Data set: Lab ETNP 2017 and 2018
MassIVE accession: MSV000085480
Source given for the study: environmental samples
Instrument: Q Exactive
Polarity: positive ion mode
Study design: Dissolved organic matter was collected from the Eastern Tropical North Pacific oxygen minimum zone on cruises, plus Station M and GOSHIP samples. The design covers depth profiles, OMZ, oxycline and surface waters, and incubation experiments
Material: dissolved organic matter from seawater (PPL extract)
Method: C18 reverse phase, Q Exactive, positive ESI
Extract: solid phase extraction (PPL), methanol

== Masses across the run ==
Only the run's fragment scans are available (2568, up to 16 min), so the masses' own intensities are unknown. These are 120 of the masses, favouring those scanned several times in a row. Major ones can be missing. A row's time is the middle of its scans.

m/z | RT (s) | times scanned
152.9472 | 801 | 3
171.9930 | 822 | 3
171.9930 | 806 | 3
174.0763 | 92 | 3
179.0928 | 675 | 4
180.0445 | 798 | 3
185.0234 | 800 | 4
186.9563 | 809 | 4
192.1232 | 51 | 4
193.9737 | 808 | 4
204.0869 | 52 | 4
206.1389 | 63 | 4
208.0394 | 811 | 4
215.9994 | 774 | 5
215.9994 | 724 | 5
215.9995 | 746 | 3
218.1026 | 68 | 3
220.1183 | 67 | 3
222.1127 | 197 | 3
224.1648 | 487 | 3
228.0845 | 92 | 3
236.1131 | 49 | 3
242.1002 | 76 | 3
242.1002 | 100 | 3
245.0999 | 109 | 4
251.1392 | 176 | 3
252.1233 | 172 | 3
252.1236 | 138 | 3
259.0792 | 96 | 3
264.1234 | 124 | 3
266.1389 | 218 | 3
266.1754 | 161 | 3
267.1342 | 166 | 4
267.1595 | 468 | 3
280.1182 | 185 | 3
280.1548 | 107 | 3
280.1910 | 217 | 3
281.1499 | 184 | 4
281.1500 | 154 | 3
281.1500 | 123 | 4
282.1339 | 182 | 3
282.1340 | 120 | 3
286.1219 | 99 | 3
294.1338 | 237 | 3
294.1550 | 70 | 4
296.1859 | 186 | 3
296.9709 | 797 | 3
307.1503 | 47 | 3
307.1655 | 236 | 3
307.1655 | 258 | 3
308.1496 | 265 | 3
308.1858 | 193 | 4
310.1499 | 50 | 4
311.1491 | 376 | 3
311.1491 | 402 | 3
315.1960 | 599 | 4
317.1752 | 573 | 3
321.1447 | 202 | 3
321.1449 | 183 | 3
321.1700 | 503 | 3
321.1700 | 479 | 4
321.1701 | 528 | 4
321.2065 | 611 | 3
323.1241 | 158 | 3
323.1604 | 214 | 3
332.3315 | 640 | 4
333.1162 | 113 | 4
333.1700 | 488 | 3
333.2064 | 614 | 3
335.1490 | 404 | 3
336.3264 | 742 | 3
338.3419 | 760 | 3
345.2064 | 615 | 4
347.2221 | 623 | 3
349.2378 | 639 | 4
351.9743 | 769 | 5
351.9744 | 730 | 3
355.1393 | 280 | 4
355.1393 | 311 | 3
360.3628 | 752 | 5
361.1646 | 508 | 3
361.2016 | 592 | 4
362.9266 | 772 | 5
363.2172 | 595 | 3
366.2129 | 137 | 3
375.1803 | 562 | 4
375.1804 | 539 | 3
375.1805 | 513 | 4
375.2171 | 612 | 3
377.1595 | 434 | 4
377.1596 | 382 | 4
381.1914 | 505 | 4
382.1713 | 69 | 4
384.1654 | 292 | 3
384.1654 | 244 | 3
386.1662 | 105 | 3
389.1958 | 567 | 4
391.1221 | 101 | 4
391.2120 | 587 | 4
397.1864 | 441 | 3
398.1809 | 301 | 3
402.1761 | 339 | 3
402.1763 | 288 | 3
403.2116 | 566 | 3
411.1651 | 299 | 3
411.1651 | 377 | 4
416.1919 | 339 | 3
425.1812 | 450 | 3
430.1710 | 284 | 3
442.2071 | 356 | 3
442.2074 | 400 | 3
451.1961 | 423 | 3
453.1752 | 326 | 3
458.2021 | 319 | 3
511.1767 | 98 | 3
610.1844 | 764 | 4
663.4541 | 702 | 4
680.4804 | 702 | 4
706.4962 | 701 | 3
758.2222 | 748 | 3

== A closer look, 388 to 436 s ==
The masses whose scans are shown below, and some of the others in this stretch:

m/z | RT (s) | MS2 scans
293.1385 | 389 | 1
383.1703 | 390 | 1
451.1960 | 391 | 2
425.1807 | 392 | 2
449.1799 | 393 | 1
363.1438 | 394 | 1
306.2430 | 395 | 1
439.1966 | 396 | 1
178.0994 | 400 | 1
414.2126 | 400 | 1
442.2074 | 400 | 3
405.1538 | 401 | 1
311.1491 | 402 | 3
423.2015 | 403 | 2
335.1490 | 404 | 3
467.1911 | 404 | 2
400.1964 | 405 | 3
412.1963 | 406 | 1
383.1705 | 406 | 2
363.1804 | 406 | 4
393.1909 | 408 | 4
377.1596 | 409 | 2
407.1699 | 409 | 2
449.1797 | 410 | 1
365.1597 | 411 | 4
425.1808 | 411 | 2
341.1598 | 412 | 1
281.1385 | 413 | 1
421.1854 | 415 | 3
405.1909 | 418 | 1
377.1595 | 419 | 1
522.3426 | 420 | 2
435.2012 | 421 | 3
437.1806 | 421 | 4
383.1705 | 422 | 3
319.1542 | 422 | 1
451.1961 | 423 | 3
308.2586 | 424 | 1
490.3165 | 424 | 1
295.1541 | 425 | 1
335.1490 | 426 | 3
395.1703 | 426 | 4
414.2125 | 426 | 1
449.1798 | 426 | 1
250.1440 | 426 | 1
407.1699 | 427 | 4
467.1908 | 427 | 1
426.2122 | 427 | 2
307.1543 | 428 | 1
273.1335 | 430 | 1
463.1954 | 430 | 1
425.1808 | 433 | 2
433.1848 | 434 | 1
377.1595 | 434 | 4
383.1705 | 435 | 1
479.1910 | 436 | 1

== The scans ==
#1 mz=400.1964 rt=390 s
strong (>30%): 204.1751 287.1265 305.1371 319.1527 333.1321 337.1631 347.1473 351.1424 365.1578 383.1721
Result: Best ion formula, uncertain: C19H30NO8+. Another ion of the same compound would help confirm this.

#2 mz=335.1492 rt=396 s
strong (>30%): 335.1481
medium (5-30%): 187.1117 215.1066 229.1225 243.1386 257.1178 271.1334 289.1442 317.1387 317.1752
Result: Ion formula C18H23O6+; adduct and structure open.
Fragment ions:
m/z 335.1481 precursor
m/z 317.1387 C18H21O5+ (loss of H2O)
m/z 289.1442 C17H21O4+ (loss of CH2O2)
m/z 271.1334 C17H19O3+ (loss of CH2O2 + H2O)
m/z 257.1178 C16H17O3+ (loss of C2H6O3)
m/z 243.1386 C16H19O2+ (loss of C2H4O4)
m/z 229.1225 C15H17O2+
m/z 215.1066 C14H15O2+
m/z 187.1117 C13H15O+

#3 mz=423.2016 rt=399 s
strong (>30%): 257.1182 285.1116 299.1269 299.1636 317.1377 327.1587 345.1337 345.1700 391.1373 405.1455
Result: Probably not a sample metabolite as such: calcium adduct ion, CaC16H35N2O8+.

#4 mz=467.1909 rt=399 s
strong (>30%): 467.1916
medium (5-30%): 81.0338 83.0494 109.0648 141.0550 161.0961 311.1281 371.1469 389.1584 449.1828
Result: Best ion formula, uncertain: C23H31O10+.
Fragment ions:
m/z 467.1916 precursor
m/z 449.1828 C23H29O9+ (loss of H2O)
m/z 161.0961 C11H13O+
m/z 141.0550 C7H9O3+
m/z 109.0648 C7H9O+
m/z 83.0494 C5H7O+
m/z 81.0338 C5H5O+

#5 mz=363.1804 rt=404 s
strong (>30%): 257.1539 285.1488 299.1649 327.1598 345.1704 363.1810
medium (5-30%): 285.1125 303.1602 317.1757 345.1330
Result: C20H27O6+; most likely C20H26O6 as [M+H]+. No structure assigned. This scan alone may not settle the call.
Fragment ions:
m/z 363.1810 precursor
m/z 345.1704 C20H25O5+ (loss of H2O)
m/z 327.1598 C20H23O4+ (loss of 2 H2O)
m/z 317.1757 C19H25O4+ (loss of CH2O2)
m/z 303.1602 C18H23O4+ (loss of C2H4O2)
m/z 299.1649 C19H23O3+ (loss of CH2O2 + H2O)
m/z 285.1488 C18H21O3+ (loss of C2H6O3)
m/z 285.1125 C17H17O4+
m/z 257.1539 C17H21O2+
Ranked candidates for C20H26O6 [M+H]+:
COC1=C(C)C2CC(=O)OC3CC4CCC(O)C(=O)C4(C)C(C1=O)C32C (0.13)
none of these (0.87)

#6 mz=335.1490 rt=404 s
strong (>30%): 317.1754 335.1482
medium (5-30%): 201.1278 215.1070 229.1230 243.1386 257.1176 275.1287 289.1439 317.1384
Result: C18H23O6+; most likely C18H22O6 as [M+H]+. No structure assigned.
Fragment ions:
m/z 335.1482 precursor
m/z 317.1384 C18H21O5+ (loss of H2O)
m/z 289.1439 C17H21O4+ (loss of CH2O2)
m/z 275.1287 C16H19O4+ (loss of C2H4O2)
m/z 257.1176 C16H17O3+ (loss of C2H6O3)
m/z 243.1386 C16H19O2+ (loss of C2H4O4)
m/z 229.1230 C15H17O2+
m/z 215.1070 C14H15O2+
m/z 201.1278 C14H17O+

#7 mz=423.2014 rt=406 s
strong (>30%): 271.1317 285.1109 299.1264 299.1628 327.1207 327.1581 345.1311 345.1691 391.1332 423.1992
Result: C22H31O8+; most likely C22H30O8 as [M+H]+. No structure assigned. This scan alone may not settle the call.
Fragment ions:
m/z 423.1992 precursor
m/z 345.1691 C20H25O5+ (loss of C2H6O3)

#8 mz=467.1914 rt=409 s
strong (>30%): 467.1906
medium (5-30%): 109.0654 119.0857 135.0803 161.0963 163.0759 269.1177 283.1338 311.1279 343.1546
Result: Best ion formula, uncertain: C23H31O10+.
Fragment ions:
m/z 467.1906 precursor
m/z 343.1546 C20H23O5+
m/z 283.1338 C18H19O3+
m/z 269.1177 C17H17O3+
m/z 163.0759 C10H11O2+
m/z 161.0963 C11H13O+
m/z 135.0803 C9H11O+
m/z 119.0857 C9H11+
m/z 109.0654 C7H9O+

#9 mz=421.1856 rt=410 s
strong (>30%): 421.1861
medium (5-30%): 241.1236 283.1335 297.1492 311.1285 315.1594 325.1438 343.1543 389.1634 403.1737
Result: C22H29O8+; most likely C22H28O8 as [M+H]+. No structure assigned.
Fragment ions:
m/z 421.1861 precursor
m/z 343.1543 C20H23O5+ (loss of C2H6O3)
m/z 325.1438 C20H21O4+
m/z 315.1594 C19H23O4+
m/z 311.1285 C19H19O4+
m/z 297.1492 C19H21O3+
m/z 283.1335 C18H19O3+
m/z 241.1236 C16H17O2+

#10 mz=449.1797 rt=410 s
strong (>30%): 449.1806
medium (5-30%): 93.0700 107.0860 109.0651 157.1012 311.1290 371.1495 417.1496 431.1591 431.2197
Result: Best ion formula, uncertain: C23H29O9+. This scan alone may not settle the call.
Fragment ions:
m/z 449.1806 precursor
m/z 371.1495 C21H23O6+ (loss of C2H6O3)
m/z 311.1290 C19H19O4+
m/z 157.1012 C12H13+
m/z 109.0651 C7H9O+
m/z 107.0860 C8H11+
m/z 93.0700 C7H9+

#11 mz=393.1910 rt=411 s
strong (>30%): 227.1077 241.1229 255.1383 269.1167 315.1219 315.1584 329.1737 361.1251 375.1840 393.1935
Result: C21H29O7+; most likely C21H28O7 as [M+H]+. No structure assigned.
Fragment ions:
m/z 393.1935 precursor
m/z 255.1383 C17H19O2+
m/z 241.1229 C16H17O2+
m/z 227.1077 C15H15O2+

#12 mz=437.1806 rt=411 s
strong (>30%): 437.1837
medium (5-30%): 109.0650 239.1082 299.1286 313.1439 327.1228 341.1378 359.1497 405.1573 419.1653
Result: C22H29O9+; most likely C22H28O9 as [M+H]+. No structure assigned.
Fragment ions:
m/z 437.1837 precursor
m/z 359.1497 C20H23O6+ (loss of C2H6O3)
m/z 341.1378 C20H21O5+
m/z 327.1228 C19H19O5+
m/z 313.1439 C19H21O4+
m/z 299.1286 C18H19O4+
m/z 109.0650 C7H9O+

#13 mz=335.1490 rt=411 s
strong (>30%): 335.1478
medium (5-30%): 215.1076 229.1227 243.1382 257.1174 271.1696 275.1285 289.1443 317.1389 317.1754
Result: C18H23O6+; most likely C18H22O6 as [M+H]+. No structure assigned.
Fragment ions:
m/z 335.1478 precursor
m/z 317.1389 C18H21O5+ (loss of H2O)
m/z 289.1443 C17H21O4+ (loss of CH2O2)
m/z 275.1285 C16H19O4+ (loss of C2H4O2)
m/z 257.1174 C16H17O3+ (loss of C2H6O3)
m/z 243.1382 C16H19O2+ (loss of C2H4O4)
m/z 229.1227 C15H17O2+
m/z 215.1076 C14H15O2+

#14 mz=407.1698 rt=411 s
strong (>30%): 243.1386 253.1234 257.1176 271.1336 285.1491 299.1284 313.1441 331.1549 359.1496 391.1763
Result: Best ion formula, uncertain: C21H27O8+.
Fragment ions:
m/z 359.1496 C20H23O6+ (loss of CH4O2)
m/z 331.1549 C19H23O5+ (loss of C2H4O3)
m/z 313.1441 C19H21O4+ (loss of C2H6O4)
m/z 299.1284 C18H19O4+
m/z 285.1491 C18H21O3+
m/z 271.1336 C17H19O3+
m/z 257.1176 C16H17O3+
m/z 253.1234 C17H17O2+
m/z 243.1386 C16H19O2+

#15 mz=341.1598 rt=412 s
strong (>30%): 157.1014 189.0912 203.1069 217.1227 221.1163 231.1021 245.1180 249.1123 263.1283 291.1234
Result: C17H25O7+; most likely C17H24O7 as [M+H]+. No structure assigned.
Fragment ions:
m/z 291.1234 C16H19O5+
m/z 263.1283 C15H19O4+ (loss of C2H6O3)
m/z 249.1123 C14H17O4+ (loss of C3H8O3)
m/z 245.1180 C15H17O3+
m/z 231.1021 C14H15O3+
m/z 217.1227 C14H17O2+
m/z 203.1069 C13H15O2+
m/z 189.0912 C12H13O2+
m/z 157.1014 C12H13+

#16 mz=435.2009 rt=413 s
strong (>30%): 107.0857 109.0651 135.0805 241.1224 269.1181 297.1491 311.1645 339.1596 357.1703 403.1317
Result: C23H31O8+; most likely C23H30O8 as [M+H]+. No structure assigned. This scan alone may not settle the call.
Fragment ions:
m/z 357.1703 C21H25O5+ (loss of C2H6O3)
m/z 339.1596 C21H23O4+
m/z 311.1645 C20H23O3+
m/z 297.1491 C19H21O3+
m/z 269.1181 C17H17O3+
m/z 241.1224 C16H17O2+
m/z 135.0805 C9H11O+
m/z 109.0651 C7H9O+
m/z 107.0857 C8H11+

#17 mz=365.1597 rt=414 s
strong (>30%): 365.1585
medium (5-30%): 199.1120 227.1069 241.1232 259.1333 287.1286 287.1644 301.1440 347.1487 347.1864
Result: C19H25O7+; most likely C19H24O7 as [M+H]+. No structure assigned.
Fragment ions:
m/z 365.1585 precursor
m/z 347.1487 C19H23O6+ (loss of H2O)
m/z 301.1440 C18H21O4+ (loss of CH2O2 + H2O)
m/z 287.1644 C18H23O3+ (loss of CH2O4)
m/z 287.1286 C17H19O4+ (loss of C2H6O3)
m/z 259.1333 C16H19O3+
m/z 241.1232 C16H17O2+
m/z 227.1069 C15H15O2+
m/z 199.1120 C14H15O+

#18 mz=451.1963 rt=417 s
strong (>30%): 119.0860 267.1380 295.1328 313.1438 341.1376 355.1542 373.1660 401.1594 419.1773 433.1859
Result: Best ion formula, uncertain: C23H31O9+.
Fragment ions:
m/z 433.1859 C23H29O8+ (loss of H2O)
m/z 401.1594 C22H25O7+
m/z 373.1660 C21H25O6+ (loss of C2H6O3)
m/z 355.1542 C21H23O5+
m/z 313.1438 C19H21O4+
m/z 267.1380 C18H19O2+
m/z 119.0860 C9H11+

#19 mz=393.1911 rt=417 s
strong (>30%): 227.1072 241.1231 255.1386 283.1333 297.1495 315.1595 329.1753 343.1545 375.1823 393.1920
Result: C21H29O7+; most likely C21H28O7 as [M+H]+. No structure assigned.
Fragment ions:
m/z 393.1920 precursor
m/z 343.1545 C20H23O5+
m/z 329.1753 C20H25O4+ (loss of CH2O2 + H2O)
m/z 315.1595 C19H23O4+ (loss of C2H6O3)
m/z 297.1495 C19H21O3+
m/z 283.1333 C18H19O3+
m/z 255.1386 C17H19O2+
m/z 241.1231 C16H17O2+
m/z 227.1072 C15H15O2+

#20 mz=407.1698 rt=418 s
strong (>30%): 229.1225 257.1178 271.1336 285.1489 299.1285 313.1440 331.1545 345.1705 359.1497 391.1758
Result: Best ion formula, uncertain: C21H27O8+.
Fragment ions:
m/z 359.1497 C20H23O6+ (loss of CH4O2)
m/z 345.1705 C20H25O5+ (loss of CH2O3)
m/z 331.1545 C19H23O5+ (loss of C2H4O3)
m/z 313.1440 C19H21O4+ (loss of C2H6O4)
m/z 299.1285 C18H19O4+
m/z 285.1489 C18H21O3+
m/z 271.1336 C17H19O3+
m/z 257.1178 C16H17O3+
m/z 229.1225 C15H17O2+

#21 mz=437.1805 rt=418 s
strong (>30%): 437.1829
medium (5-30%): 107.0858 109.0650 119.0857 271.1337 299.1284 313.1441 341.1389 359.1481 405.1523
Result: C22H29O9+; most likely C22H28O9 as [M+H]+. No structure assigned.
Fragment ions:
m/z 437.1829 precursor
m/z 341.1389 C20H21O5+
m/z 313.1441 C19H21O4+
m/z 299.1284 C18H19O4+
m/z 271.1337 C17H19O3+
m/z 119.0857 C9H11+
m/z 109.0650 C7H9O+
m/z 107.0858 C8H11+

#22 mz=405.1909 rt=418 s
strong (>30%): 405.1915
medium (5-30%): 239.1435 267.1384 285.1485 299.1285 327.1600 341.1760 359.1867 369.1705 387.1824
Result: C22H29O7+; most likely C22H28O7 as [M+H]+. No structure assigned.
Fragment ions:
m/z 405.1915 precursor
m/z 369.1705 C22H25O5+ (loss of 2 H2O)
m/z 359.1867 C21H27O5+ (loss of CH2O2)
m/z 341.1760 C21H25O4+ (loss of CH2O2 + H2O)
m/z 327.1600 C20H23O4+ (loss of C2H6O3)
m/z 299.1285 C18H19O4+
m/z 285.1485 C18H21O3+
m/z 267.1384 C18H19O2+
m/z 239.1435 C17H19O+

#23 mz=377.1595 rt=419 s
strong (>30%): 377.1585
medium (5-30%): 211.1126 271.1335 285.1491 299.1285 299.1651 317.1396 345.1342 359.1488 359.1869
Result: Ion formula C20H25O7+; adduct and structure open. This scan alone may not settle the call.
Fragment ions:
m/z 377.1585 precursor
m/z 359.1488 C20H23O6+ (loss of H2O)
m/z 345.1342 C19H21O6+ (loss of CH4O)
m/z 317.1396 C18H21O5+ (loss of C2H4O2)
m/z 299.1651 C19H23O3+ (loss of CH2O4)
m/z 299.1285 C18H19O4+ (loss of C2H6O3)
m/z 285.1491 C18H21O3+ (loss of C2H4O4)
m/z 271.1335 C17H19O3+
m/z 211.1126 C15H15O+

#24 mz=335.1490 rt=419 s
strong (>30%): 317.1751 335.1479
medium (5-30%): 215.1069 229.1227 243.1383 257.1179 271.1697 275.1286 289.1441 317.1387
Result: Ion formula C18H23O6+; adduct and structure open.
Fragment ions:
m/z 335.1479 precursor
m/z 317.1387 C18H21O5+ (loss of H2O)
m/z 289.1441 C17H21O4+ (loss of CH2O2)
m/z 275.1286 C16H19O4+ (loss of C2H4O2)
m/z 257.1179 C16H17O3+ (loss of C2H6O3)
m/z 243.1383 C16H19O2+ (loss of C2H4O4)
m/z 229.1227 C15H17O2+
m/z 215.1069 C14H15O2+

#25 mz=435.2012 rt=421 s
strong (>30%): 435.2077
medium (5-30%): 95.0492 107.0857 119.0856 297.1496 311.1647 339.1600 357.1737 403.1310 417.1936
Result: Best ion formula, uncertain: C23H31O8+.
Fragment ions:
m/z 339.1600 C21H23O4+
m/z 311.1647 C20H23O3+
m/z 297.1496 C19H21O3+
m/z 119.0856 C9H11+
m/z 107.0857 C8H11+
m/z 95.0492 C6H7O+
Ranked candidates for C23H30O8 [M+H]+:
Vernolide-B, CC=C(C)C(=O)OC1CC(C)C2(OC)CCC(C)(C=C3OC(=O)C(COC(C)=O)=C31)O2 (0.10)
none of these (0.90)

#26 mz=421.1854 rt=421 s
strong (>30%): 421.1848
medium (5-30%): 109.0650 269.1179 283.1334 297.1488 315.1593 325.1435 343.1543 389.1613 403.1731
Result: C22H29O8+; most likely C22H28O8 as [M+H]+. No structure assigned.
Fragment ions:
m/z 421.1848 precursor
m/z 389.1613 C21H25O7+ (loss of CH4O)
m/z 343.1543 C20H23O5+ (loss of C2H6O3)
m/z 325.1435 C20H21O4+
m/z 315.1593 C19H23O4+
m/z 297.1488 C19H21O3+
m/z 283.1334 C18H19O3+
m/z 269.1179 C17H17O3+
m/z 109.0650 C7H9O+

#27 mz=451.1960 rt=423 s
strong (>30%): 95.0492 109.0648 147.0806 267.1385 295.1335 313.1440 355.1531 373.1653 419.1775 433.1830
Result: C23H31O9+; most likely C23H30O9 as [M+H]+. No structure assigned.
Fragment ions:
m/z 373.1653 C21H25O6+ (loss of C2H6O3)
m/z 313.1440 C19H21O4+
m/z 267.1385 C18H19O2+
m/z 147.0806 C10H11O+
m/z 109.0648 C7H9O+
m/z 95.0492 C6H7O+

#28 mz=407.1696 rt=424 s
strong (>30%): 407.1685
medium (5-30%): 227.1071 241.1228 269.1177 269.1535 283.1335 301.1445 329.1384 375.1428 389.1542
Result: C21H27O8+; most likely C21H26O8 as [M+H]+. No structure assigned.
Fragment ions:
m/z 407.1685 precursor
m/z 329.1384 C19H21O5+ (loss of C2H6O3)
m/z 301.1445 C18H21O4+
m/z 283.1335 C18H19O3+
m/z 269.1535 C18H21O2+
m/z 269.1177 C17H17O3+
m/z 241.1228 C16H17O2+
m/z 227.1071 C15H15O2+

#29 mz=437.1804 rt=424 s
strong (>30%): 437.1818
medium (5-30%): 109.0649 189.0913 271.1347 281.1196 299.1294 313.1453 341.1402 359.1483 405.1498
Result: Best ion formula, uncertain: C22H29O9+.
Fragment ions:
m/z 437.1818 precursor
m/z 359.1483 C20H23O6+ (loss of C2H6O3)
m/z 341.1402 C20H21O5+
m/z 189.0913 C12H13O2+
m/z 109.0649 C7H9O+

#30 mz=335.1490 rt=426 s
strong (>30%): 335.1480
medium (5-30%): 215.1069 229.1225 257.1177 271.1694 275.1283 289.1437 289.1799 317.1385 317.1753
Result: Ion formula C18H23O6+; adduct and structure open.
Fragment ions:
m/z 335.1480 precursor
m/z 317.1385 C18H21O5+ (loss of H2O)
m/z 289.1437 C17H21O4+ (loss of CH2O2)
m/z 275.1283 C16H19O4+ (loss of C2H4O2)
m/z 257.1177 C16H17O3+ (loss of C2H6O3)
m/z 229.1225 C15H17O2+
m/z 215.1069 C14H15O2+

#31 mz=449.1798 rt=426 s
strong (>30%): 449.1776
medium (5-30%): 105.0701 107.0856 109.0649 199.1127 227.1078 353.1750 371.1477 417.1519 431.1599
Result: Best ion formula, uncertain: C21H30NaO9+. Another ion of the same compound would help confirm this.
Fragment ions:
m/z 449.1776 precursor
m/z 417.1519 C20H26NaO8+ (loss of CH4O)
m/z 371.1477 C19H24NaO6+ (loss of C2H6O3)
m/z 227.1078 C15H15O2+
m/z 199.1127 C14H15O+
m/z 109.0649 C7H9O+
m/z 107.0856 C8H11+
m/z 105.0701 C8H9+

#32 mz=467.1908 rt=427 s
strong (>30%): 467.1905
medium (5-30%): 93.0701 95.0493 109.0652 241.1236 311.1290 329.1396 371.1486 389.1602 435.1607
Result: Best ion formula, uncertain: C23H31O10+. This scan alone may not settle the call.
Fragment ions:
m/z 467.1905 precursor
m/z 389.1602 C21H25O7+ (loss of C2H6O3)
m/z 371.1486 C21H23O6+
m/z 329.1396 C19H21O5+
m/z 241.1236 C16H17O2+
m/z 109.0652 C7H9O+
m/z 95.0493 C6H7O+
m/z 93.0701 C7H9+

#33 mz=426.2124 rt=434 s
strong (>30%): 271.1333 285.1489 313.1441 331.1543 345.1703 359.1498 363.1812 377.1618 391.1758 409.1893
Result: C21H32NO8+; most likely C21H28O8 as [M+NH4]+. No structure assigned.
Fragment ions:
m/z 391.1758 C21H27O7+ (loss of H2O + NH3)
m/z 363.1812 C20H27O6+ (loss of CH5NO2)
m/z 359.1498 C20H23O6+
m/z 345.1703 C20H25O5+
m/z 331.1543 C19H23O5+
m/z 313.1441 C19H21O4+
m/z 285.1489 C18H21O3+

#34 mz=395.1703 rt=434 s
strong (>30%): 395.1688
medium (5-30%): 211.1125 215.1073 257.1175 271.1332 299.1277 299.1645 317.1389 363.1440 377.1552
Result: C20H27O8+; most likely C20H26O8 as [M+H]+. No structure assigned.
Fragment ions:
m/z 395.1688 precursor
m/z 363.1440 C19H23O7+ (loss of CH4O)
m/z 317.1389 C18H21O5+ (loss of C2H6O3)
m/z 299.1645 C19H23O3+ (loss of CH4O5)
m/z 299.1277 C18H19O4+
m/z 271.1332 C17H19O3+
m/z 257.1175 C16H17O3+
m/z 215.1073 C14H15O2+
m/z 211.1125 C15H15O+

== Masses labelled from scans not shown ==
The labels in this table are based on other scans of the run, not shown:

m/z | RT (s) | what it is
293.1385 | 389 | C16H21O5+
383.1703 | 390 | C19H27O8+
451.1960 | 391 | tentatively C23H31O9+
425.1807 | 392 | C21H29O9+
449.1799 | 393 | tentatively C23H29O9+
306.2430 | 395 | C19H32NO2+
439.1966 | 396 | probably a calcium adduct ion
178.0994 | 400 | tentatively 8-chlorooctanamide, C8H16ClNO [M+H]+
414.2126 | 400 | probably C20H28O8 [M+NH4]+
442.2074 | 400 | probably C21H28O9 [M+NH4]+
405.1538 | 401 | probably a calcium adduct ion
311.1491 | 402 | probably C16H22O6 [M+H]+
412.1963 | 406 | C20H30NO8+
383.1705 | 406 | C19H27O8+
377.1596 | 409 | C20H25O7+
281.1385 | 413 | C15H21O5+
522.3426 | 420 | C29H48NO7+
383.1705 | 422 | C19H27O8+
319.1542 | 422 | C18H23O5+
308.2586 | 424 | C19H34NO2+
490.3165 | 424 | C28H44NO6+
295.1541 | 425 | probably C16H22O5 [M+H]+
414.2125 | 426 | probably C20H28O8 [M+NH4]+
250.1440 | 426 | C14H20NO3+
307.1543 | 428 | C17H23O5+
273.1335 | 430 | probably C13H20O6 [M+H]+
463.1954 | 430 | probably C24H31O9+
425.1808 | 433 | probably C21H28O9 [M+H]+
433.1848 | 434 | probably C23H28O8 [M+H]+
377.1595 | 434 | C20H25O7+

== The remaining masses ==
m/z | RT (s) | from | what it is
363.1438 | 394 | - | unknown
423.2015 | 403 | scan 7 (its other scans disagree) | probably C22H30O8 [M+H]+
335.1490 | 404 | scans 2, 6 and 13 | probably C18H22O6 [M+H]+
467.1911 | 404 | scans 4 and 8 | tentatively C23H31O10+
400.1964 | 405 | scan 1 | tentatively C19H30NO8+
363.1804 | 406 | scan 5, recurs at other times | probably C20H26O6 [M+H]+ (perhaps background, or a peak's tail)
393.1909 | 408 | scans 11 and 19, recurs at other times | probably C21H28O7 [M+H]+ (perhaps background, or a peak's tail)
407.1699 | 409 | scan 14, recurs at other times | tentatively C21H27O8+ (perhaps background, or a peak's tail)
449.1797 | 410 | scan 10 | tentatively C23H29O9+
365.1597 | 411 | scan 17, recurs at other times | probably C19H24O7 [M+H]+ (perhaps background, or a peak's tail)
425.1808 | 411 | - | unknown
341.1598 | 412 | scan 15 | probably C17H24O7 [M+H]+
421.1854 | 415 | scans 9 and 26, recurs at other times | probably C22H28O8 [M+H]+ (perhaps background, or a peak's tail)
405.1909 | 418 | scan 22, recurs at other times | probably C22H28O7 [M+H]+ (perhaps background, or a peak's tail)
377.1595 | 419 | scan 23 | probably C20H25O7+
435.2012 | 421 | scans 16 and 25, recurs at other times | probably C23H30O8 [M+H]+ (perhaps background, or a peak's tail)
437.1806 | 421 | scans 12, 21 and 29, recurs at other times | probably C22H28O9 [M+H]+ (perhaps background, or a peak's tail)
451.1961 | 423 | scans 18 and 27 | probably C23H30O9 [M+H]+
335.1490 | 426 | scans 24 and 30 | C18H23O6+
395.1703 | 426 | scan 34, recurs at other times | probably C20H26O8 [M+H]+ (perhaps background, or a peak's tail)
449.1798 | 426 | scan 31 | tentatively C21H30NaO9+
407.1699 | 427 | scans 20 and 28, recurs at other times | probably C21H26O8 [M+H]+ (perhaps background, or a peak's tail)
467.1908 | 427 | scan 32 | tentatively C23H31O10+
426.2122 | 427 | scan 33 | probably C21H28O8 [M+NH4]+
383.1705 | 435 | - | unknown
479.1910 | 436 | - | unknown